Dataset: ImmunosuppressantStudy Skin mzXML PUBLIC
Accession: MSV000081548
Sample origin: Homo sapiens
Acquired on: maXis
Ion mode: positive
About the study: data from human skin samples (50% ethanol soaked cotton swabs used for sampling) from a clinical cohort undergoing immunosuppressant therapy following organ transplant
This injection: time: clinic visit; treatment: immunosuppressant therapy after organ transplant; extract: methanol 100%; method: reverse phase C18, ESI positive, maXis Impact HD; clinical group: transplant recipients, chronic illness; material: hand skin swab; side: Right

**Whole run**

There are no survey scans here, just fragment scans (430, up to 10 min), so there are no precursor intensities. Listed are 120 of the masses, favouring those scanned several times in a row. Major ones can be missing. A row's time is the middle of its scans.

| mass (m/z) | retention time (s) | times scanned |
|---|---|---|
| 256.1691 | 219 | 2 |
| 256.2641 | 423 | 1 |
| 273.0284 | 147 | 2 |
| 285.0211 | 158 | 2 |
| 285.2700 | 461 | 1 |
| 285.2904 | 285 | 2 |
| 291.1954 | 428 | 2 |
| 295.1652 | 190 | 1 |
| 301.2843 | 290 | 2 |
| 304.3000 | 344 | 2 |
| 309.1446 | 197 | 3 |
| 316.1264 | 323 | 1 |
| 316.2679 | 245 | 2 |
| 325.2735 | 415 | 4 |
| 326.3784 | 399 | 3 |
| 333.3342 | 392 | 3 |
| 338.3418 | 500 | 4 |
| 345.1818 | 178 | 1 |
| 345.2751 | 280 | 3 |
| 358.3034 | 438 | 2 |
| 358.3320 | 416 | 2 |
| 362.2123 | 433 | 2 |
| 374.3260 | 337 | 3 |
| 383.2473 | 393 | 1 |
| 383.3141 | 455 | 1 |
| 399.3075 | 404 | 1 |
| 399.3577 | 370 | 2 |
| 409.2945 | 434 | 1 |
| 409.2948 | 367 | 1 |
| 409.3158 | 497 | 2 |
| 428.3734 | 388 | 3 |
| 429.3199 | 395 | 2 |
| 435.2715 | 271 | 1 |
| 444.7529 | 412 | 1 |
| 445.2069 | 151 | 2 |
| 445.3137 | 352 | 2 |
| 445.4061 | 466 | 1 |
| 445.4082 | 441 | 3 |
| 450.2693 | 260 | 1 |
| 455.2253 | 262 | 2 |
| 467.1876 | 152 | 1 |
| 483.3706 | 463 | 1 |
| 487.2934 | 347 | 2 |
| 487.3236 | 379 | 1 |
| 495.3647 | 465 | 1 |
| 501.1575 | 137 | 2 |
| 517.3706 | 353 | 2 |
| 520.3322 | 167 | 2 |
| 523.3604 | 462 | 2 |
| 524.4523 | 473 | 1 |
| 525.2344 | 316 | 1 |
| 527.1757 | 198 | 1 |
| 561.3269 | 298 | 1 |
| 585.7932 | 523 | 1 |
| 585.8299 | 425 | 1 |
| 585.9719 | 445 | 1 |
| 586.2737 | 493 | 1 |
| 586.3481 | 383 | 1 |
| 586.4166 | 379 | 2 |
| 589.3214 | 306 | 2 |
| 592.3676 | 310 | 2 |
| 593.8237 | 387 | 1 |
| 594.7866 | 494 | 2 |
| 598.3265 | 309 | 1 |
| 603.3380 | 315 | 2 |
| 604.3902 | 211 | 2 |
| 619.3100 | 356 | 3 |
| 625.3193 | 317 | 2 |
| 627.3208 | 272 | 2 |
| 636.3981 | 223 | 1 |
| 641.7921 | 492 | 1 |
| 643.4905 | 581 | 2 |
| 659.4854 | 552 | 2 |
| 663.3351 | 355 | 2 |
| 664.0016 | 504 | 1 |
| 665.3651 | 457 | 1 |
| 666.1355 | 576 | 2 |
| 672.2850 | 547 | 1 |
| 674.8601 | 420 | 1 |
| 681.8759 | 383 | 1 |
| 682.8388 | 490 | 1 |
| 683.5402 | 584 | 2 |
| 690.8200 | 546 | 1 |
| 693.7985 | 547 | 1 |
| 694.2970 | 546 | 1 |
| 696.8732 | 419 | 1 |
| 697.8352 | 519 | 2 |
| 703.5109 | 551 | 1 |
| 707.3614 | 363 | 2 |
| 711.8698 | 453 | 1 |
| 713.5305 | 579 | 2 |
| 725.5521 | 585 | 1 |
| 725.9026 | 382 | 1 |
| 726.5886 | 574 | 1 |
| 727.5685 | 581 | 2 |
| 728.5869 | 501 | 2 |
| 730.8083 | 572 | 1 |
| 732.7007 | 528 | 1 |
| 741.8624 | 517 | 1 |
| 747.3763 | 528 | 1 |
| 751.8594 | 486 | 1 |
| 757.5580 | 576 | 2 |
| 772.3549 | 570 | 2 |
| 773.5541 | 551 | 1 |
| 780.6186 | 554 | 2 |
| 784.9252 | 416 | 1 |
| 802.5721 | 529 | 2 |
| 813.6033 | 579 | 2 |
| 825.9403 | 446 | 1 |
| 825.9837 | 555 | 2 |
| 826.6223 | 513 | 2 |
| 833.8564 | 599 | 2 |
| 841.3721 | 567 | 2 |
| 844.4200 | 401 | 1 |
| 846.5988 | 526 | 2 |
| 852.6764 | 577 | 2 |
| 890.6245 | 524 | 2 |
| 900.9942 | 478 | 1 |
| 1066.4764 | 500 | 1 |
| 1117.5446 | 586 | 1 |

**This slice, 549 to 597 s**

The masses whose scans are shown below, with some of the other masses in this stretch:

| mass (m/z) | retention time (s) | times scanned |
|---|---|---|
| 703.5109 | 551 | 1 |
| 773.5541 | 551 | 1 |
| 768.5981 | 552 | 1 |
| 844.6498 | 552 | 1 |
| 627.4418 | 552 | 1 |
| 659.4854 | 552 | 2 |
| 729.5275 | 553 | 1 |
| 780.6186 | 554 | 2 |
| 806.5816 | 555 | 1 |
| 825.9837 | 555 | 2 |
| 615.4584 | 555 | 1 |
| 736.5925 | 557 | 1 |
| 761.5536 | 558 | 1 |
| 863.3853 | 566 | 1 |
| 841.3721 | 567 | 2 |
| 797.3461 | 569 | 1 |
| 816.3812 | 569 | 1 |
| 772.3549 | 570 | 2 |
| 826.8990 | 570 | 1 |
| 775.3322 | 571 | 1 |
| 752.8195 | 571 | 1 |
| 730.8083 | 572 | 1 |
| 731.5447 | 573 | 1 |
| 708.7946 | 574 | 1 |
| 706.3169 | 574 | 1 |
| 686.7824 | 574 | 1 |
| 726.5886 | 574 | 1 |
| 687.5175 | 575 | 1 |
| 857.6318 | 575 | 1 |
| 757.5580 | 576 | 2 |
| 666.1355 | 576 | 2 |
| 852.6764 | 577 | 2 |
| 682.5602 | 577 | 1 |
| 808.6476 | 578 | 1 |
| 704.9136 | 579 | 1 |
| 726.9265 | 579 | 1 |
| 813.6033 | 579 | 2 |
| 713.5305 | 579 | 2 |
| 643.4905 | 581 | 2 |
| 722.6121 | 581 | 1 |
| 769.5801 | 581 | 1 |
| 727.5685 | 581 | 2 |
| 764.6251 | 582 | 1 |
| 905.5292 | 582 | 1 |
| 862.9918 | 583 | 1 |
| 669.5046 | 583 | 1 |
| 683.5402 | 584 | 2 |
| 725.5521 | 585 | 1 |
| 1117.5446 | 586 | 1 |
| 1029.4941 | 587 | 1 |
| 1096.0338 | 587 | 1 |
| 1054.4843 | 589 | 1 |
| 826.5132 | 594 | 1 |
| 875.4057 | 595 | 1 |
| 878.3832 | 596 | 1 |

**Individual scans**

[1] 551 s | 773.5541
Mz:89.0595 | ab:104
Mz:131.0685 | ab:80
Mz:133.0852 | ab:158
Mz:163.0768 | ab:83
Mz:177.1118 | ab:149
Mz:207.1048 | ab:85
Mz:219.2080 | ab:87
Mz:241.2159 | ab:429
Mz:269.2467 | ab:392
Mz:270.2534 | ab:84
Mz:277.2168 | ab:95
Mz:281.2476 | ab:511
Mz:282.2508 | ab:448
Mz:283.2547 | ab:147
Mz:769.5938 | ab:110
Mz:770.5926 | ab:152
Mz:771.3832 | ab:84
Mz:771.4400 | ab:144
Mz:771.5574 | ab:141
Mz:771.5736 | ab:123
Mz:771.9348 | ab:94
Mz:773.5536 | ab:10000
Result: By mass alone: 89.0595 C4H9O2+.

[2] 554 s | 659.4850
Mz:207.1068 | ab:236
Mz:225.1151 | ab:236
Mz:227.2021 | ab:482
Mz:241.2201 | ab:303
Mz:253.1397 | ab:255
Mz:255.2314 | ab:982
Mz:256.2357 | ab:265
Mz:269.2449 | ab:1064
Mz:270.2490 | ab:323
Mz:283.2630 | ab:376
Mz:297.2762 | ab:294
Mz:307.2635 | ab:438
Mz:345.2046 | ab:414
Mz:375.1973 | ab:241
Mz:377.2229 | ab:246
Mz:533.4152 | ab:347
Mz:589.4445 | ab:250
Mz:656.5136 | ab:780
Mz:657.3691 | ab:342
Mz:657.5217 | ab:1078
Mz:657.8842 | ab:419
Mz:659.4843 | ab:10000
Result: Ion formula probably C40H67O7+. A better scan would help confirm this.

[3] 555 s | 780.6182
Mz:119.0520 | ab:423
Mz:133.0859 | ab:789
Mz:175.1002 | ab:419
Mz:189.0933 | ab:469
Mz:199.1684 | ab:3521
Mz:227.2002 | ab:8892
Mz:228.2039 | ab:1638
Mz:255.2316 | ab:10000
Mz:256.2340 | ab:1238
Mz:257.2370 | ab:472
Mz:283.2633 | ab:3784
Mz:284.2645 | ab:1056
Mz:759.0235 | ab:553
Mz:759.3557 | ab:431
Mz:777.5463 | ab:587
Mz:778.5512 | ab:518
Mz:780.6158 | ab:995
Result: Likely formula C42H82O11 ([M+NH4]+, ion C42H86NO11+). (p = 0.91). Class: Glycerolipids. A better scan would help confirm this.
Peak assignments: 780.6158 C42H86NO11+ precursor | 283.2633 C18H35O2+ | 255.2316 C16H31O2+ | 227.2002 C14H27O2+ | 199.1684 C12H23O2+
Chance of each structure for C42H82O11 [M+NH4]+: CCCCCCCCCCCCCC(=O)OCCOCCOCCOCCOCCOCCOCCOCCOC(=O)CCCCCCCCCCC (in silico) (0.19) | other (0.81)

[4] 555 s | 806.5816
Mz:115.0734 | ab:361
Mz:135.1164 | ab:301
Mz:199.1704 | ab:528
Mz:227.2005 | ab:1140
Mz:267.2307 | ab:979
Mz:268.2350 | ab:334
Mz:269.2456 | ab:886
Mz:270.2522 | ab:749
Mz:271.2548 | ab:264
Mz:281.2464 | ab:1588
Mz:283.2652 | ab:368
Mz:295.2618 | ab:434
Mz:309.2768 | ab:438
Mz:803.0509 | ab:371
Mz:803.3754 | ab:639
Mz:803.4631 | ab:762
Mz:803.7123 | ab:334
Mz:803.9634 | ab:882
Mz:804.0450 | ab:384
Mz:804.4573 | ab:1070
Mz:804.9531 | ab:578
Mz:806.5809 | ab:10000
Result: By mass alone: 135.1164 C10H15+.

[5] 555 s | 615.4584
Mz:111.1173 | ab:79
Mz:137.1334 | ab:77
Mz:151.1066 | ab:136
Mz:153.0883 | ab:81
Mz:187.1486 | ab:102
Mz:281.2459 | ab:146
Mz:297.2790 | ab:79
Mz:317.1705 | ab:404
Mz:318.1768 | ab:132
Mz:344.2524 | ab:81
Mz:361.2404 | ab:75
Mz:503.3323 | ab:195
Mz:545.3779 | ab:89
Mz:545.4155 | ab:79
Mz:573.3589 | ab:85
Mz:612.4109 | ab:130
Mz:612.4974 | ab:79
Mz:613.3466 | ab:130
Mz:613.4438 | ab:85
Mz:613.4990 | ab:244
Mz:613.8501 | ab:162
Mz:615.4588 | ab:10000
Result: By mass alone: 137.1334 C10H17+, 111.1173 C8H15+.

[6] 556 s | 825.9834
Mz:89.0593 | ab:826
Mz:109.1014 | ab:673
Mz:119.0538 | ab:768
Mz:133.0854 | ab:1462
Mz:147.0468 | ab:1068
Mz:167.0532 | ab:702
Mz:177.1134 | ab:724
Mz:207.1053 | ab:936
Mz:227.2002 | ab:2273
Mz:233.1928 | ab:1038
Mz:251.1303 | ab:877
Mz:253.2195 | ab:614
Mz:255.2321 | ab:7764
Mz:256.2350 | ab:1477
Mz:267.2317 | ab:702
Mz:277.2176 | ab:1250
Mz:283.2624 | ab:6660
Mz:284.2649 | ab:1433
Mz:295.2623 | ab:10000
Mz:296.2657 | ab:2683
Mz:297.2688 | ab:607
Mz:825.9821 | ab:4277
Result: By mass alone: 109.1014 C8H13+, 89.0593 C4H9O2+.

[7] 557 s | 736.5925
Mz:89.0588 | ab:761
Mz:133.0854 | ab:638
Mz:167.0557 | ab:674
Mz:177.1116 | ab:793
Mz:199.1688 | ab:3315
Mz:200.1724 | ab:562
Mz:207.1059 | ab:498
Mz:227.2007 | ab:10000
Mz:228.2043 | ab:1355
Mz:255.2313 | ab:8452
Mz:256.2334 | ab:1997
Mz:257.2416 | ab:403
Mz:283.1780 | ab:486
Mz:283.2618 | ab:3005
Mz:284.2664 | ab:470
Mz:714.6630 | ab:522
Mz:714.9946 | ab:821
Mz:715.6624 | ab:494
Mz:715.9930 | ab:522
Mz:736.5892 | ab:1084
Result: Likely formula C40H78O10 ([M+NH4]+, ion C40H82NO10+). (p = 0.89). Class: Glycerolipids. A better scan would help confirm this.
Peak assignments: 736.5892 C40H82NO10+ precursor | 283.2618 C18H35O2+ | 255.2313 C16H31O2+ | 227.2007 C14H27O2+ | 199.1688 C12H23O2+ | 167.0557 C5H11O6+
Chance of each structure for C40H78O10 [M+NH4]+: CCCCCCCCCCCCCC(=O)OCCOCCOCCOCCOCCOCCOCCOC(=O)CCCCCCCCCCC (in silico) (0.15) | other (0.85)

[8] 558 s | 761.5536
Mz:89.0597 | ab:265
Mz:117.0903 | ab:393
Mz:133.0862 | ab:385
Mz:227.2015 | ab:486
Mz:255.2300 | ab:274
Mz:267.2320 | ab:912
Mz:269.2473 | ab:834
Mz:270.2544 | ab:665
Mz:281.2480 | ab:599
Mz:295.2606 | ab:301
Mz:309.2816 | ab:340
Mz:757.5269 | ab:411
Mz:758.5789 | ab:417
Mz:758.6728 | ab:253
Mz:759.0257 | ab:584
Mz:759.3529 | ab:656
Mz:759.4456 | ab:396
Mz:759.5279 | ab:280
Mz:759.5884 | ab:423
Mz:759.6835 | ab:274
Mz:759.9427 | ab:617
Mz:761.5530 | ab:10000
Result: By mass alone: 89.0597 C4H9O2+.

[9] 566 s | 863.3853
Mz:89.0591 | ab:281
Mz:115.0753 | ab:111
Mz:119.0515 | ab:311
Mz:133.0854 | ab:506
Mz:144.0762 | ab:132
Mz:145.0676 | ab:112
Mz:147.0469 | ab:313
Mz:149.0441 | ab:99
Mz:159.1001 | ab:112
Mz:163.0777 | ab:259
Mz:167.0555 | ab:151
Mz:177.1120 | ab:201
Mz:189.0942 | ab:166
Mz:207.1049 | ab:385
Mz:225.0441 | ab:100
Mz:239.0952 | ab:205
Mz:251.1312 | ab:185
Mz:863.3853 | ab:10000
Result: By mass alone: 144.0762 C5H10N3O2+, 89.0591 C4H9O2+.

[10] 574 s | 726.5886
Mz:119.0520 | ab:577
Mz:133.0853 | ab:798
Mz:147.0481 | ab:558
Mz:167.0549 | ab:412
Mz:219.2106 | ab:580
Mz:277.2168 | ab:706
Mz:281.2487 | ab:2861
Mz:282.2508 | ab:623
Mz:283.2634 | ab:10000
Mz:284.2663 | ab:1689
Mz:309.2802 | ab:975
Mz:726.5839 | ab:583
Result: Ion formula probably C42H80NO8+. (p = 0.57).
Peak assignments: 726.5839 C42H80NO8+ precursor | 309.2802 C20H37O2+ | 283.2634 C18H35O2+ | 281.2487 C18H33O2+ | 277.2168 C18H29O2+ | 219.2106 C16H27+ | 167.0549 C5H11O6+

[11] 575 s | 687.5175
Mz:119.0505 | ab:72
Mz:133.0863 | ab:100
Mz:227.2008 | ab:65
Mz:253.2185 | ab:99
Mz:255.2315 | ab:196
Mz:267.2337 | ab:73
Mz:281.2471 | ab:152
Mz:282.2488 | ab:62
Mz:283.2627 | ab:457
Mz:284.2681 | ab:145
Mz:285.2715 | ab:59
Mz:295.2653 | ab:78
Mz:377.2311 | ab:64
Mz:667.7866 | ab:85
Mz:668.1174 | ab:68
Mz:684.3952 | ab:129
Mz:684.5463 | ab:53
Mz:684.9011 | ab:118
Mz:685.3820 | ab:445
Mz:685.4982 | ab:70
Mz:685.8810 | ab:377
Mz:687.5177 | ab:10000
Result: Ion formula probably C42H71O7+. A better scan would help confirm this.

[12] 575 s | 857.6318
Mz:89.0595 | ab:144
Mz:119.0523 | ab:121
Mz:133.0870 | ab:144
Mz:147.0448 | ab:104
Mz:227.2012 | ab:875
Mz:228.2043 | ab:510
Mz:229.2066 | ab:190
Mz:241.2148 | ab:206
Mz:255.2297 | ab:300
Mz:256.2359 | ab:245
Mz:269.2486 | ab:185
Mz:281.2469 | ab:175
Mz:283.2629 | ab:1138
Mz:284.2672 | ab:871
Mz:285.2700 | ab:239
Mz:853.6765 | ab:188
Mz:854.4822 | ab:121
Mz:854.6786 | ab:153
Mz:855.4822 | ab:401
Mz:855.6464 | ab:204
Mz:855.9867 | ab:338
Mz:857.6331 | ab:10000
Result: [M+Na]+ of C46H90O12; a weak lead is CCCCCCCCCCCCCCCC(=O)OCCOCCOCCOCCOCCOCCOCCOCCOCCOC(=O)CCCCCCCCCCC or something close to it.

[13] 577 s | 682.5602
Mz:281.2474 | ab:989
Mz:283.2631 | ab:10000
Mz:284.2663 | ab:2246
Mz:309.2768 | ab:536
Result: Ion formula probably C40H76NO7+. (p = 0.53).
Peak assignments: 283.2631 C18H35O2+ | 281.2474 C18H33O2+

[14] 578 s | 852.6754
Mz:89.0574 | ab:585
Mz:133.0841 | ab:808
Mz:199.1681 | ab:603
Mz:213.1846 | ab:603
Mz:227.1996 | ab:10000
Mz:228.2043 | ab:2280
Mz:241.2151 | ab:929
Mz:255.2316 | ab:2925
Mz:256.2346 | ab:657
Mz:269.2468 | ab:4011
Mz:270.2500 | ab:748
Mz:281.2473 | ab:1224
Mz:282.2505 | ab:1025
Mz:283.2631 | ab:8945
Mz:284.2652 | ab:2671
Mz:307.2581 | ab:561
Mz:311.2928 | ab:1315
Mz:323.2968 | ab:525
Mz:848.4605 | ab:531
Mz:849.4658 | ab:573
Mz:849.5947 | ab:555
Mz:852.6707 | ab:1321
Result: Comes out with scan 12, and together they fit one molecule, C46H90O12, as [M+Na]+ there and [M+NH4]+ here. So this ion is probably C46H94NO12+.
Peak assignments: 852.6707 C46H94NO12+ precursor | 311.2928 C20H39O2+ | 283.2631 C18H35O2+ | 281.2473 C18H33O2+ | 269.2468 C17H33O2+ | 255.2316 C16H31O2+ | 241.2151 C15H29O2+ | 227.1996 C14H27O2+ | 213.1846 C13H25O2+ | 199.1681 C12H23O2+
Chance of each structure for C46H90O12 [M+NH4]+: CCCCCCCCCCCCCCCC(=O)OCCOCCOCCOCCOCCOCCOCCOCCOCCOC(=O)CCCCCCCCCCC (0.39) | CCCCCCCCCCCCCC(=O)OCCOCCOCCOCCOCCOCCOCCOCCOCCOC(=O)CCCCCCCCCCCCC (in silico) (0.05) | other (0.56)

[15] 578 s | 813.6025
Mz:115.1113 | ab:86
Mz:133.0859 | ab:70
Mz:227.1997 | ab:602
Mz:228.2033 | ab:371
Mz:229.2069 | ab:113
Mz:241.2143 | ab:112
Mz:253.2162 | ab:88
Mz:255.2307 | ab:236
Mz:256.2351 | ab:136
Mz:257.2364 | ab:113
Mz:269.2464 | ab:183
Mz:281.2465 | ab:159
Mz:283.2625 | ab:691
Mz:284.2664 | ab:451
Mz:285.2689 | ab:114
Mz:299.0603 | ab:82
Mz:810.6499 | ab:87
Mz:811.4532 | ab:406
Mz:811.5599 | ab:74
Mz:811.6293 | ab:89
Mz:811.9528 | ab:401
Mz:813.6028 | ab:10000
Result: Ion formula probably C44H86NaO11+. Another ion of the same compound would help confirm this.

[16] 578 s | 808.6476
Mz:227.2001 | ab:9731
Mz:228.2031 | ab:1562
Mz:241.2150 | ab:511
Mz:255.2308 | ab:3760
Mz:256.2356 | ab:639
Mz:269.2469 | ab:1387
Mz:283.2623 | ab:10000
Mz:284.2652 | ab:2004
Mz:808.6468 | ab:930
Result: Likely formula C44H86O11 ([M+NH4]+, ion C44H90NO11+). A better scan would help confirm this. (p = 0.82).
Peak assignments: 808.6468 C44H90NO11+ precursor | 283.2623 C18H35O2+ | 269.2469 C17H33O2+ | 255.2308 C16H31O2+ | 241.2150 C15H29O2+ | 227.2001 C14H27O2+
Chance of each structure for C44H86O11 [M+NH4]+: CCCCCCCCCCCCCCCC(=O)OCCOCCOCCOCCOCCOCCOCCOCCOC(=O)CCCCCCCCCCC (0.45) | CCCCCCCCCCCCCCCCCC(=O)OCCOCCOCCOCCOCCOCCOCCOCCOC(=O)CCCCCCCCC (0.03) | other (0.52)

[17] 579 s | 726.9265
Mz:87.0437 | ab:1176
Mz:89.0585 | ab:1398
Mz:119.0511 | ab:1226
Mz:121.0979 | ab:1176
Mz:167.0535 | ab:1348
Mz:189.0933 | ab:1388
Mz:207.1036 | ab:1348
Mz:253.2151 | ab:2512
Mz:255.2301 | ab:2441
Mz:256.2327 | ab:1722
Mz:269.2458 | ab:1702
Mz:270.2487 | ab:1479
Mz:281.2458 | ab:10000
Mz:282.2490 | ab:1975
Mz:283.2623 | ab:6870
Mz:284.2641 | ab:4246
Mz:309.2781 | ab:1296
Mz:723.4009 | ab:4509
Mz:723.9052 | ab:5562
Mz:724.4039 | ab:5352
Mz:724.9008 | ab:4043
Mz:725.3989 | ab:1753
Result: By mass alone: 87.0437 C4H7O2+.

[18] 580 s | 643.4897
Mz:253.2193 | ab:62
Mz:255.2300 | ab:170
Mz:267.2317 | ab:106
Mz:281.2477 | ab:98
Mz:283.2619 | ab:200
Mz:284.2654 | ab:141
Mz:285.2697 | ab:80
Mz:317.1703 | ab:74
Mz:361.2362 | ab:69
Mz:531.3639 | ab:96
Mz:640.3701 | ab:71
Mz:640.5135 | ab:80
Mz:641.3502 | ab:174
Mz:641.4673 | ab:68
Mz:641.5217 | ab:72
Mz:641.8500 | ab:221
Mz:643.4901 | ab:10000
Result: Ion formula probably C38H68NaO6+. Another ion of the same compound would help confirm this.

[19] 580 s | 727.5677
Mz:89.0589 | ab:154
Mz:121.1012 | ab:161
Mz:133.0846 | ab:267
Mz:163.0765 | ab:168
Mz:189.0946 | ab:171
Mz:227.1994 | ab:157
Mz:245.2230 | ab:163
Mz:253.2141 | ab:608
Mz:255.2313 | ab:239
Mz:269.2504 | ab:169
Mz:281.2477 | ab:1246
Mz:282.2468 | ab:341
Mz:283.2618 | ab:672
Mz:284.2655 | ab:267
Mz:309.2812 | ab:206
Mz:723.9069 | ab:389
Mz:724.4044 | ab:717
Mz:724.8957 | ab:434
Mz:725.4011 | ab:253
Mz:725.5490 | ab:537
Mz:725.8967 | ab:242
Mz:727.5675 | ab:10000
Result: By mass alone: 121.1012 C9H13+, 89.0589 C4H9O2+.

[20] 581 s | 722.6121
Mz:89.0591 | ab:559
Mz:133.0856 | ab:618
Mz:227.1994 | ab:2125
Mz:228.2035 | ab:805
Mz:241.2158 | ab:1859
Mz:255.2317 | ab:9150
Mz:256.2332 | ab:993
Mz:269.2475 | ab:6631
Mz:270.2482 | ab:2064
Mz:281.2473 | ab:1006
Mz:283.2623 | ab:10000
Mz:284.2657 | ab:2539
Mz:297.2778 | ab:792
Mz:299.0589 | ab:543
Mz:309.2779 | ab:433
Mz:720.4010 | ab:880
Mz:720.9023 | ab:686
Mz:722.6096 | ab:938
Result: By mass alone: 89.0591 C4H9O2+. Candidate ion formulas, none certain: C40H84NO9+, score 0.22.

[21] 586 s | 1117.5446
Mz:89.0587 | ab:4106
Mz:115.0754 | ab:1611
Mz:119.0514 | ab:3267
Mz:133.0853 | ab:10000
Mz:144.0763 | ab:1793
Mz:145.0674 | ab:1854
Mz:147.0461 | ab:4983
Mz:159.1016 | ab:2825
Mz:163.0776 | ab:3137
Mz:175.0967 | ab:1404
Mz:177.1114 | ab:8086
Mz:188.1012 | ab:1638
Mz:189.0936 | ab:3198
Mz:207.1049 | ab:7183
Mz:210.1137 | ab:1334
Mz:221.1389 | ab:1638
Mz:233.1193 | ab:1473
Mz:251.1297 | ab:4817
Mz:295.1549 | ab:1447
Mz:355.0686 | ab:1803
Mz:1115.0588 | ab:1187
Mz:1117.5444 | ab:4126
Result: By mass alone: 144.0763 C5H10N3O2+.

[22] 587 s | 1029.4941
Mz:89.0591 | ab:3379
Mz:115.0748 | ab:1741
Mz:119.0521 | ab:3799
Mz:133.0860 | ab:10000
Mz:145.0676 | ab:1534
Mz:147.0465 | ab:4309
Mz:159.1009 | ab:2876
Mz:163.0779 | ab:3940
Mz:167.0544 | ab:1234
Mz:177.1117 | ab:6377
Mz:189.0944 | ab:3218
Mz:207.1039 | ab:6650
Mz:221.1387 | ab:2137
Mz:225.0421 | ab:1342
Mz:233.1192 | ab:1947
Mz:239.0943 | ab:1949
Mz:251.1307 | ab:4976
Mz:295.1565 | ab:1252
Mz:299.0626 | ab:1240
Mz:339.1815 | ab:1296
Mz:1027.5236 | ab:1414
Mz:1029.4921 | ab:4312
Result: By mass alone: 89.0591 C4H9O2+.

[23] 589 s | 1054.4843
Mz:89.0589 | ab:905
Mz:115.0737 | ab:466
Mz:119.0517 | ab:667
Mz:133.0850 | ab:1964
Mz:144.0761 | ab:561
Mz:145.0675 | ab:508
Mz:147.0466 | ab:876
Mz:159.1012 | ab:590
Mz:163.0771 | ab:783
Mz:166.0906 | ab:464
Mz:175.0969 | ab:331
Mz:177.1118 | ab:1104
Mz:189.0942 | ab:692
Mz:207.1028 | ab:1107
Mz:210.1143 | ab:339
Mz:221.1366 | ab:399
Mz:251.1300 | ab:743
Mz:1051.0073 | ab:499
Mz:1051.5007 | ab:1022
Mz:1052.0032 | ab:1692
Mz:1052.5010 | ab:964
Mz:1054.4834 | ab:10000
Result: By mass alone: 144.0761 C5H10N3O2+, 89.0589 C4H9O2+.

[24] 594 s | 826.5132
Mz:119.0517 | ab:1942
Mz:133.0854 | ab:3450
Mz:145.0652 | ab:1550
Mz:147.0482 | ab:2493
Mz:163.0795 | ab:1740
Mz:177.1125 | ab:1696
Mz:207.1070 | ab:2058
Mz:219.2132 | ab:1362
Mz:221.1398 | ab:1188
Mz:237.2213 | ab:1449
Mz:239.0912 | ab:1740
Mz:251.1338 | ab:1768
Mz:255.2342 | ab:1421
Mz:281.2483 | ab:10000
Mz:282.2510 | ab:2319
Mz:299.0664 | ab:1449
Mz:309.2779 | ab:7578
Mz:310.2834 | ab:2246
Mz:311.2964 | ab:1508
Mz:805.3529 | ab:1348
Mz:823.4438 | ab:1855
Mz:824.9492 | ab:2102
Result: Unassigned.

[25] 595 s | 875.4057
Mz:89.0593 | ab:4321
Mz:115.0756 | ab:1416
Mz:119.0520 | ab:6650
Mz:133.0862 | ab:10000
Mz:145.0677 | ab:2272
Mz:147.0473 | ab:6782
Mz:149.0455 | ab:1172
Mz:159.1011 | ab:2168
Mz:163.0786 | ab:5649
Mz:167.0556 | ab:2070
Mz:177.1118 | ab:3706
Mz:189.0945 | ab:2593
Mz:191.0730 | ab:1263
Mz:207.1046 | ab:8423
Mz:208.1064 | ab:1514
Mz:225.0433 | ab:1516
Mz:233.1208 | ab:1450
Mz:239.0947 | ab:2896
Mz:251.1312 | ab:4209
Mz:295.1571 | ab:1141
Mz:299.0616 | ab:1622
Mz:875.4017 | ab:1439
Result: By mass alone: 89.0593 C4H9O2+.

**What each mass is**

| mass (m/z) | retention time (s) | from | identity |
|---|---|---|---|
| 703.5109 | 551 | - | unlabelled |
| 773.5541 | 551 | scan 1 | unlabelled |
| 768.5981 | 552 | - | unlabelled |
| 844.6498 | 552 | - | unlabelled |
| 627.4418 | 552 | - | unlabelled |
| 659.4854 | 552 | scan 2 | tentatively C40H67O7+ |
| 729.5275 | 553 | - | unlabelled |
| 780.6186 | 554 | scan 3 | probably C42H82O11 [M+NH4]+ |
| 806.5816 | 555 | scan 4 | unlabelled |
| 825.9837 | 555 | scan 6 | unlabelled |
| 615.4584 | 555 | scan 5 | unlabelled |
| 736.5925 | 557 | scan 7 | probably C40H78O10 [M+NH4]+ |
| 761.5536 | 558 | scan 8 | unlabelled |
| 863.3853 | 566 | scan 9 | unlabelled |
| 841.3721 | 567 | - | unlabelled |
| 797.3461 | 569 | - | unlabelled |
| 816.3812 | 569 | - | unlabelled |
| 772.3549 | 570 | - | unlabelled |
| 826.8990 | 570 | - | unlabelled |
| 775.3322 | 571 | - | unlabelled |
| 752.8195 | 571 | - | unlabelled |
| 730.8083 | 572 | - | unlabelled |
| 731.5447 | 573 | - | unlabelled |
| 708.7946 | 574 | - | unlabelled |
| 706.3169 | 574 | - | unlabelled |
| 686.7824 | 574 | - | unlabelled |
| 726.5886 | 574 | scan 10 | tentatively C42H80NO8+ |
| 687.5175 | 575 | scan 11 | tentatively C42H71O7+ |
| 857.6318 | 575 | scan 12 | tentatively CCCCCCCCCCCCCCCC(=O)OCCOCCOCCOCCOCCOCCOCCOCCOCCOC(=O)CCCCCCCCCCC or an isomer, C46H90O12 [M+Na]+, usually a lab contaminant |
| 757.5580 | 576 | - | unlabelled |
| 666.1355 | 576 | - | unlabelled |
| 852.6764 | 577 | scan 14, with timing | probably [M+NH4]+ of the molecule that gives 857.6318 (C46H90O12), usually a lab contaminant |
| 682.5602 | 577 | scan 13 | tentatively C40H76NO7+ |
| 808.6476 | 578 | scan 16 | probably C44H86O11 [M+NH4]+ |
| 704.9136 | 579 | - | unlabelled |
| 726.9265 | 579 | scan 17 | unlabelled |
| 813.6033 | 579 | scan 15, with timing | probably [M+Na]+ of the molecule that gives 808.6476 (C44H86O11) |
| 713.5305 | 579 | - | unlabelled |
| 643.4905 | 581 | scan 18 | tentatively C38H68NaO6+ |
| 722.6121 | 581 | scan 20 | unlabelled |
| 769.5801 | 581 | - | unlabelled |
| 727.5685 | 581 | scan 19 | unlabelled |
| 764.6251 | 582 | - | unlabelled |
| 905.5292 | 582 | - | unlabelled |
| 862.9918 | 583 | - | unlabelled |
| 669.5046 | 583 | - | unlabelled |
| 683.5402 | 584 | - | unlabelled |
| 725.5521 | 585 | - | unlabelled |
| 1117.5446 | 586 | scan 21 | unlabelled |
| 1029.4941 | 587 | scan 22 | unlabelled |
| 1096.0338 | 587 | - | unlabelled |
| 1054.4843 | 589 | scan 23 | unlabelled |
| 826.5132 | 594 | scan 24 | unlabelled |
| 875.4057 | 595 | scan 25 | unlabelled |
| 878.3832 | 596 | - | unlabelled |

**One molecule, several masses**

- At 575 s, 2 masses probably come from one molecule, tentatively CCCCCCCCCCCCCCCC(=O)OCCOCCOCCOCCOCCOCCOCCOCCOCCOC(=O)CCCCCCCCCCC or an isomer (C46H90O12), usually a lab contaminant: 857.6318 [M+Na]+ and 852.6764 [M+NH4]+.
- At 578 s, 2 masses probably come from one molecule, C44H86O11: 808.6476 [M+NH4]+ and 813.6033 [M+Na]+.